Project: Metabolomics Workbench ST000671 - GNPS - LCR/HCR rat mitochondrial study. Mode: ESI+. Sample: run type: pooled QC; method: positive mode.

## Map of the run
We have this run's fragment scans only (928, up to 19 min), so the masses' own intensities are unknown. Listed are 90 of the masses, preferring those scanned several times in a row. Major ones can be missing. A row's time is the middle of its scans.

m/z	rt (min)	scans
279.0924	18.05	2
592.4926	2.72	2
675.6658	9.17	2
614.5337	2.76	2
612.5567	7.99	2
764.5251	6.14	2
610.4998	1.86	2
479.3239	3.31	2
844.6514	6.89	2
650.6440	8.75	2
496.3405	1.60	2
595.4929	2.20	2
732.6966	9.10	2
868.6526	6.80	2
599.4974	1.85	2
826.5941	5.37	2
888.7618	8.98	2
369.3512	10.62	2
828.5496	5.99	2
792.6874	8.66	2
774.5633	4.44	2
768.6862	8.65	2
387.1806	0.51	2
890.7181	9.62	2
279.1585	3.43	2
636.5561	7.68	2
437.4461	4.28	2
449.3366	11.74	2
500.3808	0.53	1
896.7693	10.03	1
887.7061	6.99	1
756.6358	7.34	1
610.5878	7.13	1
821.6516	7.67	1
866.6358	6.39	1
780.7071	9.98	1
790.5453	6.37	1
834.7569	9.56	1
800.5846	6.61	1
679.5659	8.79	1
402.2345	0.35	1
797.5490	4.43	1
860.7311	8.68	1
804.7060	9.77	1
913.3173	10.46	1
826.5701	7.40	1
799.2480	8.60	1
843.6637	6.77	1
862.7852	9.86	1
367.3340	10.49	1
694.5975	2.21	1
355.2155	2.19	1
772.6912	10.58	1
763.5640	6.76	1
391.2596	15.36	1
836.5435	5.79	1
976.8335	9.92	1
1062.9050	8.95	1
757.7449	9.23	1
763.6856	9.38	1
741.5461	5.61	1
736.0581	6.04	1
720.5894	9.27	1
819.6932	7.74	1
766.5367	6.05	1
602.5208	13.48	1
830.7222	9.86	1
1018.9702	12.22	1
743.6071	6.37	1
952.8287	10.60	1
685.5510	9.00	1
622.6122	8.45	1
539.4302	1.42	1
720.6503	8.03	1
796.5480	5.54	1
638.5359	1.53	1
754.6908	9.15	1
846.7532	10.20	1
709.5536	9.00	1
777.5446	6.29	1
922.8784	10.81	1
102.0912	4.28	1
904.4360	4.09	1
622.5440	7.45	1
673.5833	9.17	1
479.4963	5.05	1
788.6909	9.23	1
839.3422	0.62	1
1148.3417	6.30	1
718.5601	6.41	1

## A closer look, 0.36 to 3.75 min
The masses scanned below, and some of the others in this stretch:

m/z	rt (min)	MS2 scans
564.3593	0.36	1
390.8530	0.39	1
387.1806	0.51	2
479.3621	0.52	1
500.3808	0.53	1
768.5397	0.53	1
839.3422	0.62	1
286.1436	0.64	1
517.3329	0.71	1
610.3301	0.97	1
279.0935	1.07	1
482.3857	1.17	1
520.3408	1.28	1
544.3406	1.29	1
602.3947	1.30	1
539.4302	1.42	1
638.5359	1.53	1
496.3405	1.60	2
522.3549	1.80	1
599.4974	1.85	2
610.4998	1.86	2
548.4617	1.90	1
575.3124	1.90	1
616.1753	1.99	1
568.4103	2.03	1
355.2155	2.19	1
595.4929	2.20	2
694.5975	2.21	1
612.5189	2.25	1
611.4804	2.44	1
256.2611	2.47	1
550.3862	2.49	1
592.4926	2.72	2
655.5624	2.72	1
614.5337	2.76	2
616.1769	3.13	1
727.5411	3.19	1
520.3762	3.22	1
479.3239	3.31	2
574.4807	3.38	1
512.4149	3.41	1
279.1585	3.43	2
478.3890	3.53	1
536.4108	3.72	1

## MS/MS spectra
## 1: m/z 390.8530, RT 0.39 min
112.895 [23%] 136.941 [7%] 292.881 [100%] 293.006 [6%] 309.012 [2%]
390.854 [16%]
Likely inorganic or metal-containing ion.

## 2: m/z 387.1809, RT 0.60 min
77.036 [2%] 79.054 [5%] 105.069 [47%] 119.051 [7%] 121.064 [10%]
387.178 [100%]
C22H27O6+; most likely C22H26O6 as [M+H]+. No structure assigned.
Chance of each structure for C22H26O6 [M+H]+:
- Cc1ccc(C2OC3COC(c4ccc(C)cc4)OC3C(C(O)CO)O2)cc1, p=0.44
- Cc1ccc(C2OC3COC(c4ccccc4C)OC3C(C(O)CO)O2)cc1, p=0.03
- something else, p=0.53
Peak assignments:
- 79.054 C6H7+
- 105.069 C8H9+
- 387.178 C22H27O6+ precursor

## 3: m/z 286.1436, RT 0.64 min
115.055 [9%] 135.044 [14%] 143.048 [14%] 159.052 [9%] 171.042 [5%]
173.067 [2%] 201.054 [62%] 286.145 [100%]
C17H19NO3, seen as [M+H]+. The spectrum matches Piperine, O=C(C=CC=Cc1ccc2c(c1)OCO2)N1CCCCC1 (MSI level 2). Belongs to Alkaloids and derivatives.
Peak assignments:
- 115.055 C9H7+ loss of C8H13NO3
- 135.044 C8H7O2+ loss of C9H13NO
- 201.054 C12H9O3+ loss of C5H11N
- 286.145 C17H20NO3+ precursor

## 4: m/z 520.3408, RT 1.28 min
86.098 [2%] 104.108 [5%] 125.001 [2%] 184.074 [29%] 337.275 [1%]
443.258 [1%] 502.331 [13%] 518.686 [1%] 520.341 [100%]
Lipid: LPC 18:2 (C26H50NO7P, [M+H]+).
Peak assignments:
- 104.108 C5H14NO+
- 125.001 C2H6O4P+
- 184.074 C5H15NO4P+
- 337.275 C21H37O3+ loss of C5H14NO4P
- 443.258 C23H40O6P+
- 502.331 C26H49NO6P+ loss of H2O
- 520.341 C26H51NO7P+ precursor

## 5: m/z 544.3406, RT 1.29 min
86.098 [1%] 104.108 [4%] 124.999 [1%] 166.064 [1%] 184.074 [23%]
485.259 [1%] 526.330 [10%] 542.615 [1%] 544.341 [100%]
Lipid: LPC 20:4 (C28H50NO7P, [M+H]+).
Peak assignments:
- 124.999 C2H6O4P+
- 184.074 C5H15NO4P+
- 526.330 C28H49NO6P+ loss of H2O
- 544.341 C28H51NO7P+ precursor

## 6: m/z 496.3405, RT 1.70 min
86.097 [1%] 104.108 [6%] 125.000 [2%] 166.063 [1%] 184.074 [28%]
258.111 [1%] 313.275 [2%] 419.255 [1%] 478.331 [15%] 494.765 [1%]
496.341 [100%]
Fragments are those of a lysophosphatidylcholine. Mass fits LPC 16:0, C24H50NO7P, as [M+H]+.
Peak assignments:
- 86.097 C5H12N+
- 104.108 C5H14NO+
- 125.000 C2H6O4P+
- 184.074 C5H15NO4P+
- 313.275 C19H37O3+ loss of C5H14NO4P
- 478.331 C24H49NO6P+ loss of H2O
- 496.341 C24H51NO7P+ precursor

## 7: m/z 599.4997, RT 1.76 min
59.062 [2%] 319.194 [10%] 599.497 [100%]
Best ion formula, uncertain: C34H67N2O6+. This ion alone may not settle the call.

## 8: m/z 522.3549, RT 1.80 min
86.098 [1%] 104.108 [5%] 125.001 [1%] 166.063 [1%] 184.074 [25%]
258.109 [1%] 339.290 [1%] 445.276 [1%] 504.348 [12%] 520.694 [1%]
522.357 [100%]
[M+H]+ of LPC 18:1, C26H52NO7P (rule-based lipid annotation). Double-bond position and branching are not determined.
Peak assignments:
- 104.108 C5H14NO+
- 125.001 C2H6O4P+
- 184.074 C5H15NO4P+
- 339.290 C21H39O3+ loss of C5H14NO4P
- 504.348 C26H51NO6P+ loss of H2O
- 522.357 C26H53NO7P+ precursor

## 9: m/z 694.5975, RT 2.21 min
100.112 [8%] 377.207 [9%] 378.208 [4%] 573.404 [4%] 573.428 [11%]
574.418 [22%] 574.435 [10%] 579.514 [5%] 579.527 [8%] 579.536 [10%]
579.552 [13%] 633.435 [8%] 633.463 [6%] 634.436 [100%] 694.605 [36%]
Best ion formula, uncertain: C42H80NO6+. A better scan would help confirm this.

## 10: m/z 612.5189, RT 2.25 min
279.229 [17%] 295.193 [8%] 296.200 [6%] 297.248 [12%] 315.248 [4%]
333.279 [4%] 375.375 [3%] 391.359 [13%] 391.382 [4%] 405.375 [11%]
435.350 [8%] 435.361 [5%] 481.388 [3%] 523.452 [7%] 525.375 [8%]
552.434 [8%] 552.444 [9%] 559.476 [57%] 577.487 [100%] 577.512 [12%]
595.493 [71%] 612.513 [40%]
C36H70NO6+; most likely C36H66O6 as [M+NH4]+. No structure assigned.
Peak assignments:
- 296.200 C20H26NO+
- 333.279 C22H37O2+
- 391.359 C26H47O2+
- 405.375 C27H49O2+
- 523.452 C36H59O2+
- 559.476 C36H63O4+ loss of 2 H2O + NH3
- 577.487 C36H65O5+ loss of H2O + NH3
- 595.493 C36H67O6+ loss of NH3
- 612.513 C36H70NO6+ precursor

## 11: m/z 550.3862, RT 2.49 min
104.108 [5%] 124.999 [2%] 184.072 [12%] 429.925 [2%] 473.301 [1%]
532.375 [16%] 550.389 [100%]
Fragments are those of a lysophosphatidylcholine. Mass fits LPC 20:1, C28H56NO7P, as [M+H]+. Double-bond position and branching are not determined.
Peak assignments:
- 124.999 C2H6O4P+
- 473.301 C25H46O6P+
- 532.375 C28H55NO6P+ loss of H2O
- 550.389 C28H57NO7P+ precursor

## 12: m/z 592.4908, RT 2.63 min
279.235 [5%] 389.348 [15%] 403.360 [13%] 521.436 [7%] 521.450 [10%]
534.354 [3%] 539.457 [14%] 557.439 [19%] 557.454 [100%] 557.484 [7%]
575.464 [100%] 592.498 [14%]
Losses from the precursor: NH3 to 575.464, H2O + NH3 to 557.454. Formula: undetermined. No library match.

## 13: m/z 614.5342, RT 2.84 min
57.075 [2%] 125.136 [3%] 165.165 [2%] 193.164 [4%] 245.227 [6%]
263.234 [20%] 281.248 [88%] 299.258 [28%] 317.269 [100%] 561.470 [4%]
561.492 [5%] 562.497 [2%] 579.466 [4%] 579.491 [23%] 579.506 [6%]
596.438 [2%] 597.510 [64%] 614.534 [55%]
C36H72NO6+; most likely C36H68O6 as [M+NH4]+. No structure assigned.
Peak assignments:
- 245.227 C18H29+
- 281.248 C18H33O2+
- 299.258 C18H35O3+
- 317.269 C18H37O4+
- 597.510 C36H69O6+ loss of NH3
- 614.534 C36H72NO6+ precursor

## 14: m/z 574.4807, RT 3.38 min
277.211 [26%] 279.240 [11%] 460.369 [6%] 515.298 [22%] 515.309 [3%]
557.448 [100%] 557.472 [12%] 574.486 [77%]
Ranked ion formulas (unconfirmed): C36H64NO4+ 0.09. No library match.

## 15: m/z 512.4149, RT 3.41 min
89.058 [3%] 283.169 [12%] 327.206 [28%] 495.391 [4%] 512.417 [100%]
Best ion formula, uncertain: C26H58NO8+.

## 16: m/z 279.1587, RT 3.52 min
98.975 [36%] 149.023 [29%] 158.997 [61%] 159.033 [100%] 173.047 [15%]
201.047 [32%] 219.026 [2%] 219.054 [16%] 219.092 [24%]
Reads as calcium adduct ion (CaC10H27N2O4+).

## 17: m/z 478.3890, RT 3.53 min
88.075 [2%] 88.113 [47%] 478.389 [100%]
Best ion formula, uncertain: C29H52NO4+.
Peak assignments:
- 88.075 C4H10NO+
- 88.113 C5H14N+
- 478.389 C29H52NO4+ precursor

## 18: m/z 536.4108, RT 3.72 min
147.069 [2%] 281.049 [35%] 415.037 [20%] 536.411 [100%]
Likely siloxane background ion.

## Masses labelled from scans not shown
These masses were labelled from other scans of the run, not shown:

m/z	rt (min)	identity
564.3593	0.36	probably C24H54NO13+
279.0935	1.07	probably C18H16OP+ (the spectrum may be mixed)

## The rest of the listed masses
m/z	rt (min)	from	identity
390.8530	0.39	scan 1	probably an inorganic or metal-containing ion
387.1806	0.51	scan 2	probably C22H26O6 [M+H]+
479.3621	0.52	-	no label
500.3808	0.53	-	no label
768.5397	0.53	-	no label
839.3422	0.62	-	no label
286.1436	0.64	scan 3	putatively Piperine, C17H19NO3 [M+H]+
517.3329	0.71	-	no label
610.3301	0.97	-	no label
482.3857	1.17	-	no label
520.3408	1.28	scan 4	LPC 18:2, C26H50NO7P [M+H]+
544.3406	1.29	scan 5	LPC 20:4, C28H50NO7P [M+H]+
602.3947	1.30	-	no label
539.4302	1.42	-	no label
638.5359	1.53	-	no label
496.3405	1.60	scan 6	LPC 16:0, C24H50NO7P [M+H]+
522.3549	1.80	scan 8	LPC 18:1, C26H52NO7P [M+H]+
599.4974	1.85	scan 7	tentatively C34H67N2O6+
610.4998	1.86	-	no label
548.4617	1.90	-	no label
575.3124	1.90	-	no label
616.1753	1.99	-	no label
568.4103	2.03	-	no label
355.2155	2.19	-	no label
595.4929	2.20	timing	probably [M+H]+ of the molecule that gives 612.5189 (C36H66O6)
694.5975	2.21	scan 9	tentatively C42H80NO6+
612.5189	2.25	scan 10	probably C36H66O6 [M+NH4]+
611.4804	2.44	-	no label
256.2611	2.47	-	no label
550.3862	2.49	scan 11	LPC 20:1, C28H56NO7P [M+H]+
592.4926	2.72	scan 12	no label
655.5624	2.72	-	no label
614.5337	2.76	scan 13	probably C36H68O6 [M+NH4]+
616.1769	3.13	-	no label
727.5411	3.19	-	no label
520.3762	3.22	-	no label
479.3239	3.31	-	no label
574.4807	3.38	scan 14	no label
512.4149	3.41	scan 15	tentatively C26H58NO8+
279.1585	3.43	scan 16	probably a calcium adduct ion
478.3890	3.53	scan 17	tentatively C29H52NO4+
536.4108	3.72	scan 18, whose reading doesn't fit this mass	no label

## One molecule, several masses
- At 2.25 min, 2 masses probably come from one molecule, C36H66O6: 612.5189 [M+NH4]+ and 595.4929 [M+H]+.